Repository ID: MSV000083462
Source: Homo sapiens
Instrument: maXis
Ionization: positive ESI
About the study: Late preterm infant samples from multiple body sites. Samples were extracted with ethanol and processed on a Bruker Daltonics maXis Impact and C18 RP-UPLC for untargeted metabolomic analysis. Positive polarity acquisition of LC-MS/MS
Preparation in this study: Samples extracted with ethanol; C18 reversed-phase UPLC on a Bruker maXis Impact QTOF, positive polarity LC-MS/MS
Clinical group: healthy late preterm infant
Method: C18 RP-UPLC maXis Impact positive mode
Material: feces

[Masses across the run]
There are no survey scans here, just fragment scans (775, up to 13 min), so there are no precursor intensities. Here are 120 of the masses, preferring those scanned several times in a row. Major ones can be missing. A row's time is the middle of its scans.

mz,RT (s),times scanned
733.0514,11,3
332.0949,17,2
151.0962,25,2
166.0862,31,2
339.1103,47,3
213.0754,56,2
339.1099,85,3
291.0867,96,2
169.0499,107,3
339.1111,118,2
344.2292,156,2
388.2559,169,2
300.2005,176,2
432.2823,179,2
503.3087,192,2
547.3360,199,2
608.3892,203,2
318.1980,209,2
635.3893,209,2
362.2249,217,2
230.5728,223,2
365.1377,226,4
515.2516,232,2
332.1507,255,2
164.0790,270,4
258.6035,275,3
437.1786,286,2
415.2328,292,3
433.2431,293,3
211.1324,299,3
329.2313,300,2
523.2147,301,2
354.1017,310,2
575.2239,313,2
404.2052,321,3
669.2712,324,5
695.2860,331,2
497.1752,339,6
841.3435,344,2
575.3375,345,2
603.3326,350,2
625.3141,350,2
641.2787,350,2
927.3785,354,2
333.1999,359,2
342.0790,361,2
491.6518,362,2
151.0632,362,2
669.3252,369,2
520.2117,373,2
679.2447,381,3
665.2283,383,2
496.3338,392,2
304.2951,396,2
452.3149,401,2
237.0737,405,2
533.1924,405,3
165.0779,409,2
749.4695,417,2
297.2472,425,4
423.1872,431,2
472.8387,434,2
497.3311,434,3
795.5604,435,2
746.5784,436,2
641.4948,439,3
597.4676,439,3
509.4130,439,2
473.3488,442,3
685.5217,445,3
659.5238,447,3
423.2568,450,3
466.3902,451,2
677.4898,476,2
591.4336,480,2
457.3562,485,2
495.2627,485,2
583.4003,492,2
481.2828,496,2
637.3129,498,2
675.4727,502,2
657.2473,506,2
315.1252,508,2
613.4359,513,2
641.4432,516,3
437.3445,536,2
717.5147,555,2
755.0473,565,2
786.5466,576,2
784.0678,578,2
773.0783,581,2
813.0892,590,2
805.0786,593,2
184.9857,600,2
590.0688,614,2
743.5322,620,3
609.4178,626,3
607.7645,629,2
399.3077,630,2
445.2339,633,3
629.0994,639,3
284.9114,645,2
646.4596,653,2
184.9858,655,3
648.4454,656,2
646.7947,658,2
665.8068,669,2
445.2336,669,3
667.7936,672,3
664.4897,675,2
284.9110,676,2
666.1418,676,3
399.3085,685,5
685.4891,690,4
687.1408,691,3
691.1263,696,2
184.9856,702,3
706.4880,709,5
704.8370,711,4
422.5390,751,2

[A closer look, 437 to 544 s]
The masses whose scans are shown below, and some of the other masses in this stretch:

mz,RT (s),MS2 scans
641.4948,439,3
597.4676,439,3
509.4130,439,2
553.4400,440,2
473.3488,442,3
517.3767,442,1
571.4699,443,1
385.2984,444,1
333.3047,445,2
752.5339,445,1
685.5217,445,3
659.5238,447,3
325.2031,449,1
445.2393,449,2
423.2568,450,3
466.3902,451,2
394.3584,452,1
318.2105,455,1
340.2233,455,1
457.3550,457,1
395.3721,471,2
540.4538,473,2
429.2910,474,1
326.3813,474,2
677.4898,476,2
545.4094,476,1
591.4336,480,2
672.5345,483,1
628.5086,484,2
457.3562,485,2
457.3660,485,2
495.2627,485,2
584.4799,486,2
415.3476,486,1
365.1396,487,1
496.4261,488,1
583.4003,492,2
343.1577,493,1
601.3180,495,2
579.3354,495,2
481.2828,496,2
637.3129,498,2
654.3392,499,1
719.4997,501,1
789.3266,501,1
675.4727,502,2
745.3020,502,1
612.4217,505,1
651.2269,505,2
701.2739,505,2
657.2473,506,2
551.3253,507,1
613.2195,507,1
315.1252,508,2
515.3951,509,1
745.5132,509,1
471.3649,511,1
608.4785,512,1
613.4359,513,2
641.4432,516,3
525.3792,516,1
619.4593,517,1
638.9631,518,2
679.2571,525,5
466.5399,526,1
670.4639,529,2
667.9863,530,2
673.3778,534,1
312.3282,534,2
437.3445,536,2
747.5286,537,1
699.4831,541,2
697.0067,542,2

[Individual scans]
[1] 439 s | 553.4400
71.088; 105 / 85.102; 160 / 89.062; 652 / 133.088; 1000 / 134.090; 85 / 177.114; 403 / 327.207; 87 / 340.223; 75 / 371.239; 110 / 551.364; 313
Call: Tentative composition C28H61N2O8+. Another ion of the same compound would help confirm this.

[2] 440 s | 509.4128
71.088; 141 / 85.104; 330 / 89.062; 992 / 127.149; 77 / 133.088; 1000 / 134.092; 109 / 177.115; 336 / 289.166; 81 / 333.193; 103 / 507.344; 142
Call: Fragments with one fitting formula: 127.149 C9H19+. No confident formula. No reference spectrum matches.

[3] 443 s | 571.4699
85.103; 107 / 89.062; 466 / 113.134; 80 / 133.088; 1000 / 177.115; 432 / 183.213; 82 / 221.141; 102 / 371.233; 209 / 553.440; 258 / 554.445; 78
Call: Fragments with one fitting formula: 113.134 C8H17+, 85.103 C6H13+. No confident formula. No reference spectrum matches.

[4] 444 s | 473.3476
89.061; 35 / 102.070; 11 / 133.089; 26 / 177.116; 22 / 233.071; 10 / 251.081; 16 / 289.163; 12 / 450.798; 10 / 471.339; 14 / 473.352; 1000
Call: Fragments with one fitting formula: 89.061 C4H9O2+. Often a marker: 89.061 (polyethylene glycol unit); isomers are possible. No confident formula. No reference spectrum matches.

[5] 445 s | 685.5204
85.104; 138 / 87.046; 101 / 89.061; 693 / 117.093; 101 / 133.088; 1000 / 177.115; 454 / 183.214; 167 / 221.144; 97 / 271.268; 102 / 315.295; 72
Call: Fragments with one fitting formula: 117.093 C6H13O2+, 89.061 C4H9O2+. Often a marker: 89.061 (polyethylene glycol unit); isomers are possible. No confident formula. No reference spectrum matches.

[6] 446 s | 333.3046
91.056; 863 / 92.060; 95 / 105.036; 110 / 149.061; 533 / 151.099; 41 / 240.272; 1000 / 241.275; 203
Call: Tentative composition C19H41O4+. This scan alone may not settle the call. Some main peaks are unassigned, so the spectrum may be mixed.

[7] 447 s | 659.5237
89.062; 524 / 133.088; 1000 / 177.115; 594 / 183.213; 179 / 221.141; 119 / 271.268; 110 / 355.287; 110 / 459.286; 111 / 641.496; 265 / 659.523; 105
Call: Tentative composition C39H72NaO6+. The call may need more than this one scan. Some main peaks are unassigned, so the spectrum may be mixed.

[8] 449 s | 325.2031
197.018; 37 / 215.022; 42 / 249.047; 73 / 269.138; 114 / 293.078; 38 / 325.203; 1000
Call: Reads as calcium adduct ion (CaC12H33N2O5+).

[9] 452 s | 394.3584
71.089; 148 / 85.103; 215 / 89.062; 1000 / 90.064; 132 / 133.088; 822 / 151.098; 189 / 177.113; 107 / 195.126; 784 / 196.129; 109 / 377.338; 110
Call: Fragments with one fitting formula: 85.103 C6H13+. No confident formula. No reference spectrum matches.

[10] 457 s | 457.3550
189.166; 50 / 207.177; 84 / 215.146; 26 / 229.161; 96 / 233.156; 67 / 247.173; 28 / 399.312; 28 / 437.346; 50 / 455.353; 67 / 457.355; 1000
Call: Precursor loses HF to 437.346. No confident formula. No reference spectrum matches.

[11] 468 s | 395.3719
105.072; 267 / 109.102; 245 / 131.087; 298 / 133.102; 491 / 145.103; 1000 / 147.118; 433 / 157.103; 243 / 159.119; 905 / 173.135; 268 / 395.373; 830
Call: Fragments with one fitting formula: 147.118 C11H15+, 133.102 C10H13+, 109.102 C8H13+. No confident formula. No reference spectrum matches.

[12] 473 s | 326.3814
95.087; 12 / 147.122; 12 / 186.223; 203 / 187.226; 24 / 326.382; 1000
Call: Likely Didecyl-dimethylammonium, CCCCCCCCCC[N+](C)(C)CCCCCCCCCC or a close isomer (C22H48N, [M]+).

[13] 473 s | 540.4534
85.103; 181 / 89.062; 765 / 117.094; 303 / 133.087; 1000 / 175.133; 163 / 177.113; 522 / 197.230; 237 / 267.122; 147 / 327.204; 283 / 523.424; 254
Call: Precursor loses NH3 to 523.424. Tentatively CCCCCCCCCCCCCCOCCOCCOCCOCCOCCOCCOCCO or a related isomer (C28H58O8, [M+NH4]+). This scan alone may not settle the call.

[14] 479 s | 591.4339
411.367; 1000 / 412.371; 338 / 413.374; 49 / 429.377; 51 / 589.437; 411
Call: Precursor loses C6H12O6 to 411.367. Tentative composition C35H59O7+. This scan alone may not settle the call.
Structure candidates for C35H58O7 [M+H]+, most likely first:
- CCC(CCC(C)C1CCC2C3C(=O)C=C4CC(OC5OC(CO)C(O)C(O)C5O)CCC4(C)C3CCC12C)C(C)C: 16%
- something else: 84%

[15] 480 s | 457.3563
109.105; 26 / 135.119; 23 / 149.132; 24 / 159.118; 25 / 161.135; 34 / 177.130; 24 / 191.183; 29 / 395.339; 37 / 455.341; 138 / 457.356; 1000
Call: Fragments with one fitting formula: 159.118 C12H15+. No confident formula. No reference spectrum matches.

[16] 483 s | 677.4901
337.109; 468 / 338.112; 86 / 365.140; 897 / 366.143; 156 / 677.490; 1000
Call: Tentative composition C34H70NaO11+. Another ion of the same compound would help confirm this.

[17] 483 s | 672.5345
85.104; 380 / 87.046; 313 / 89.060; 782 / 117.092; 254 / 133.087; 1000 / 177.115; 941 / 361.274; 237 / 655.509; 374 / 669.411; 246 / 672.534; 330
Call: Precursor loses NH3 to 655.509. Tentative composition C34H74NO11+. This scan alone may not settle the call.

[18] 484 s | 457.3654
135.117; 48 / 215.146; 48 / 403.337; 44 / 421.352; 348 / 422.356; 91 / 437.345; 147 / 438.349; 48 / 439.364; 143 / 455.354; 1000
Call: Ranked ion formulas (unconfirmed): C30H49O3+, score 0.13. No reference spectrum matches.

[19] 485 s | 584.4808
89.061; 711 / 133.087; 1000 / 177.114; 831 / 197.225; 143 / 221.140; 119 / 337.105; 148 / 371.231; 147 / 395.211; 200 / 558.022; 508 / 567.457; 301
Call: Precursor loses NH3 to 567.457. Tentative composition C30H66NO9+. This scan alone may not settle the call.
Structure candidates for C30H62O9 [M+NH4]+, most likely first:
- CCCCCCCCCCCCCCOCCOCCOCCOCCOCCOCCOCCOCCO: 31%
- something else: 69%

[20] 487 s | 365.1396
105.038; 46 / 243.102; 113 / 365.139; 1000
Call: Tentative composition C20H22NaO5+.
Structure candidates for C20H22O5 [M+Na]+, most likely first:
- Di(propylene glycol) dibenzoate, CC(COCC(C)OC(=O)c1ccccc1)OC(=O)c1ccccc1: 29%
- 2-(2-benzoyloxypropoxy)propyl benzoate, CC(COC(=O)c1ccccc1)OCC(C)OC(=O)c1ccccc1: 9%
- 3-(3-benzoyloxypropoxy)propyl benzoate, O=C(OCCCOCCCOC(=O)c1ccccc1)c1ccccc1: 6%
- [2-(benzoyloxymethyl)-2-(hydroxymethyl)butyl] benzoate, CCC(CO)(COC(=O)c1ccccc1)COC(=O)c1ccccc1: 5%
- something else: 51%

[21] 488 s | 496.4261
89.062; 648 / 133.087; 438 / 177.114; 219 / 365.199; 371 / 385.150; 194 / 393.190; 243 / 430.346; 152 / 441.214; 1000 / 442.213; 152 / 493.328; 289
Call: Tentative composition C26H58NO7+. This scan alone may not settle the call. Some main peaks are unassigned, so the spectrum may be mixed.

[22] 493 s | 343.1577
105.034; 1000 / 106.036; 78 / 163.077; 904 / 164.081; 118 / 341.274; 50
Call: Tentatively Di(propylene glycol) dibenzoate, CC(COCC(C)OC(=O)c1ccccc1)OC(=O)c1ccccc1 (C20H22O5, [M+H]+).
Structure candidates for C20H22O5 [M+H]+, most likely first:
- Di(propylene glycol) dibenzoate, CC(COCC(C)OC(=O)c1ccccc1)OC(=O)c1ccccc1: 61%
- 2-(2-benzoyloxypropoxy)propyl benzoate, CC(COC(=O)c1ccccc1)OCC(C)OC(=O)c1ccccc1: 11%
- 3-(3-benzoyloxypropoxy)propyl benzoate, O=C(OCCCOCCCOC(=O)c1ccccc1)c1ccccc1: 10%
- 2-(1-benzoyloxypropan-2-yloxy)propyl benzoate, CC(COC(=O)c1ccccc1)OC(C)COC(=O)c1ccccc1: 9%
- something else: 9%

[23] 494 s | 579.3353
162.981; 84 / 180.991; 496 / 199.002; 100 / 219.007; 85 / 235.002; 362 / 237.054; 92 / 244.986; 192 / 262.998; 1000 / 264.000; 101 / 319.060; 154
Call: Tentative composition C28H52O10P+. This scan alone may not settle the call.

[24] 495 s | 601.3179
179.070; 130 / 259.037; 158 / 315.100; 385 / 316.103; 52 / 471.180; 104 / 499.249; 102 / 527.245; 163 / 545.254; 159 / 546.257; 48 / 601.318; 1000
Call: Precursor loses C4H8 to 545.254. Likely formula C28H51O10P ([M+Na]+, ion C28H51NaO10P+). This scan alone may not settle the call.

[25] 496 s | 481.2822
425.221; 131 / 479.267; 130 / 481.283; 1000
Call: Precursor loses C4H8 to 425.221. Tentative composition C32H37N2O2+. This scan alone may not settle the call.
Structure candidates for C32H36N2O2 [M+H]+, most likely first:
- 4-[4-(4-butoxyanilino)phenyl]-N-(4-butoxyphenyl)aniline, CCCCOc1ccc(Nc2ccc(-c3ccc(Nc4ccc(OCCCC)cc4)cc3)cc2)cc1: 6%
- CCCCn1c2cc3c(=O)c4c(C)cc(C)cc4n(CCCC)c3cc2c(=O)c2c(C)cc(C)cc21: 5%
- 2,5,9-tributyl-12H-quinolino[2,3-b]acridine-7,14-dione, CCCCc1ccc2[nH]c3cc4c(=O)c5cc(CCCC)ccc5n(CCCC)c4cc3c(=O)c2c1: 3%
- something else: 86%

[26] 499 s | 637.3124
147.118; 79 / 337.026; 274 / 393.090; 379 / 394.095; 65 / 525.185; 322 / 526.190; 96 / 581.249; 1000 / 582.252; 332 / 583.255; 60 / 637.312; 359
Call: Precursor loses C4H8 to 581.249. Fragments with one fitting formula: 147.118 C11H15+. Ranked ion formulas (unconfirmed): C29H49O15+, score 0.16. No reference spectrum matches.

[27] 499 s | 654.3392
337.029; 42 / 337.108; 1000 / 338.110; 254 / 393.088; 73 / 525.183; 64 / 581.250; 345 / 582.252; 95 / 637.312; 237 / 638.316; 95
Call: Precursor loses NH3 to 637.312. Tentative composition C33H54NO8P2+.
Structure candidates for C33H50O8P2 [M+NH4]+, most likely first:
- CC(C)(C)c1ccc(OP2(=O)OCC3(CO2)COP(=O)(Oc2ccc(C(C)(C)C)cc2C(C)(C)C)OC3)c(C(C)(C)C)c1: 44%
- something else: 56%

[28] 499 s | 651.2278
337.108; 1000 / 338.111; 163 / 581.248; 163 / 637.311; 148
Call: Tentative composition C36H36NaO10+.

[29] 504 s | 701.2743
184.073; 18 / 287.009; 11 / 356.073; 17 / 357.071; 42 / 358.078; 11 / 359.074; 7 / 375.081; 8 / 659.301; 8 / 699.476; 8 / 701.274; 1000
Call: Ranked ion formulas (unconfirmed): C42H36F3N4O3+, score 0.39. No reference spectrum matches.

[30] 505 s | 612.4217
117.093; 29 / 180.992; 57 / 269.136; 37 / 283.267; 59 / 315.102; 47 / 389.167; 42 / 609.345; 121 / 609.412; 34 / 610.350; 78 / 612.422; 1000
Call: Fragments with one fitting formula: 117.093 C6H13O2+. No confident formula. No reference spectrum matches.

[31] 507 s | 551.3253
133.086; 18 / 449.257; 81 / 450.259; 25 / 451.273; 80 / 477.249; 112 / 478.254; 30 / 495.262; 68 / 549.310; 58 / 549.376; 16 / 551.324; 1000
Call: Precursor loses C4H8 to 495.262. Ranked ion formulas (unconfirmed): C30H47O9+, score 0.14. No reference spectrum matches.

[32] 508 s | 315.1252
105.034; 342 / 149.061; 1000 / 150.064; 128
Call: Likely Diethylene glycol dibenzoate, O=C(OCCOCCOC(=O)c1ccccc1)c1ccccc1 or a close isomer (C18H18O5, [M+H]+).
Structure candidates for C18H18O5 [M+H]+, most likely first:
- Diethylene glycol dibenzoate, O=C(OCCOCCOC(=O)c1ccccc1)c1ccccc1: 42%
- something else: 58%

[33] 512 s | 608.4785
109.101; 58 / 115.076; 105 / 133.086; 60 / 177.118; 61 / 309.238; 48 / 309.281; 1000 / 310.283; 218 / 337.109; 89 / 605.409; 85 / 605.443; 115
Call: Likely formula C32H62O9 ([M+NH4]+, ion C32H66NO9+). This scan alone may not settle the call.
Structure candidates for C32H62O9 [M+NH4]+, most likely first:
- CCCCCCCCC=CCCCCCCCC(=O)OCCOCCOCCOCCOCCOCCOCCO (in silico): 15%
- something else: 85%

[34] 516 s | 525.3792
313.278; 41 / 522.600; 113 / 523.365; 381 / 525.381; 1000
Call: Tentative composition C28H54NaO7+. This scan alone may not settle the call.

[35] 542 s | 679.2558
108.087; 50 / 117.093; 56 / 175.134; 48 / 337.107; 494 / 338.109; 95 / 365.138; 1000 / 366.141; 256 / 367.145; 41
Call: Fragments with one fitting formula: 117.093 C6H13O2+. Ranked ion formulas (unconfirmed): C40H39O10+, score 0.33. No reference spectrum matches.

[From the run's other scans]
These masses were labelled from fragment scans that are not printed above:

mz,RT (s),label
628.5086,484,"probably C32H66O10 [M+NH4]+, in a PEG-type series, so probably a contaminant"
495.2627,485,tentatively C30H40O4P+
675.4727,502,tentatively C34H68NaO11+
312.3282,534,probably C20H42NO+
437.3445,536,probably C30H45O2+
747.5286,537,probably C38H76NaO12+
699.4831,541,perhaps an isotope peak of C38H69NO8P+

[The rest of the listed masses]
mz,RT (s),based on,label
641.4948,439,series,"likely an ethoxylated polymer, in a series with steps of C2H4O"
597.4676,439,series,"likely an ethoxylated polymer, in a series with steps of C2H4O"
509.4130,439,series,"likely an ethoxylated polymer, in a series with steps of C2H4O"
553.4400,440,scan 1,tentatively C28H61N2O8+
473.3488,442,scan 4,unassigned
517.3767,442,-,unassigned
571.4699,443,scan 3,unassigned
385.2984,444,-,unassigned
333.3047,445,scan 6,tentatively C19H41O4+ (the spectrum may be mixed)
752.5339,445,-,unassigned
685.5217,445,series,"likely an ethoxylated polymer, in a series with steps of C2H4O"
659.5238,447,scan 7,tentatively C39H72NaO6+ (the spectrum may be mixed)
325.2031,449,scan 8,probably a calcium adduct ion
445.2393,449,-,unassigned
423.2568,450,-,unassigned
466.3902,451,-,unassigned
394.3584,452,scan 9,unassigned
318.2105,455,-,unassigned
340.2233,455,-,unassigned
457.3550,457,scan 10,unassigned
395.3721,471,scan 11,unassigned
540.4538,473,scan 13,"tentatively CCCCCCCCCCCCCCOCCOCCOCCOCCOCCOCCOCCO or an isomer, C28H58O8 [M+NH4]+, usually a lab contaminant"
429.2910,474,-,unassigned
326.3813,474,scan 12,"likely Didecyl-dimethylammonium or an isomer, C22H48N [M]+, usually a lab contaminant"
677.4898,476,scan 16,tentatively C34H70NaO11+
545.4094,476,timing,"probably [M+Na]+ of the molecule that gives 540.4538 (tentatively CCCCCCCCCCCCCCOCCOCCOCCOCCOCCOCCOCCO or an isomer), usually a lab contaminant"
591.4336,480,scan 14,tentatively C35H59O7+
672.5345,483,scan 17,"tentatively C34H74NO11+, in a PEG-type series, so probably a contaminant"
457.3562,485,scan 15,unassigned
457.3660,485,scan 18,unassigned
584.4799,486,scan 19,"tentatively C30H66NO9+, in a PEG-type series, so probably a contaminant"
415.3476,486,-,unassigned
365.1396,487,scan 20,tentatively C20H22NaO5+
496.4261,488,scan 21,"tentatively C26H58NO7+ (the spectrum may be mixed), in a PEG-type series, so probably a contaminant"
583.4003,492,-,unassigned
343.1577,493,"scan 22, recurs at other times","tentatively Di(propylene glycol) dibenzoate, C20H22O5 [M+H]+, usually a lab contaminant (perhaps background, or a peak's tail)"
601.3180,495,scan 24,probably C28H51O10P [M+Na]+
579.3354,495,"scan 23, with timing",probably [M+H]+ of the molecule that gives 601.3180 (C28H51O10P)
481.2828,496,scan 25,tentatively C32H37N2O2+
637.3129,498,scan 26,unassigned
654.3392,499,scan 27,tentatively C33H54NO8P2+
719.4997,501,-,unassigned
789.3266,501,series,"likely an ethoxylated polymer, in a series with steps of C2H4O"
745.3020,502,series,"likely an ethoxylated polymer, in a series with steps of C2H4O"
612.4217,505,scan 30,unassigned
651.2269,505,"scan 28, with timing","probably [2M+Na]+ of the molecule that gives 315.1252 (likely Diethylene glycol dibenzoate or an isomer), usually a lab contaminant"
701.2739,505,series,"likely an ethoxylated polymer, in a series with steps of C2H4O"
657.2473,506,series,"likely an ethoxylated polymer, in a series with steps of C2H4O"
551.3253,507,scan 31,unassigned
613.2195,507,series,"likely an ethoxylated polymer, in a series with steps of C2H4O"
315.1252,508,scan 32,"likely Diethylene glycol dibenzoate or an isomer, C18H18O5 [M+H]+, usually a lab contaminant"
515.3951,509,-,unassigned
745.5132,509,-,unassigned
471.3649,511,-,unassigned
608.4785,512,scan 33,probably C32H62O9 [M+NH4]+
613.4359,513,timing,probably [M+Na]+ of the molecule that gives 608.4785 (C32H62O9)
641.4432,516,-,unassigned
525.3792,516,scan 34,tentatively C28H54NaO7+
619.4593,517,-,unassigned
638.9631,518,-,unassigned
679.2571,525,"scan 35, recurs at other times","unassigned (perhaps background, or a peak's tail)"
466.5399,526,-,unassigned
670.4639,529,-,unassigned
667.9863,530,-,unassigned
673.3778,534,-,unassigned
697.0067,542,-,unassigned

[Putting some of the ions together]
- At 473 s, 2 masses probably come from one molecule, tentatively CCCCCCCCCCCCCCOCCOCCOCCOCCOCCOCCOCCO or an isomer (C28H58O8), usually a lab contaminant: 540.4538 [M+NH4]+ and 545.4094 [M+Na]+.
- At 495 s, 2 masses probably come from one molecule, C28H51O10P: 601.3180 [M+Na]+ and 579.3354 [M+H]+.
- At 508 s, 2 masses probably come from one molecule, likely Diethylene glycol dibenzoate or an isomer (C18H18O5), usually a lab contaminant: 315.1252 [M+H]+ and 651.2269 [2M+Na]+.
- At 512 s, 2 masses probably come from one molecule, C32H62O9: 608.4785 [M+NH4]+ and 613.4359 [M+Na]+.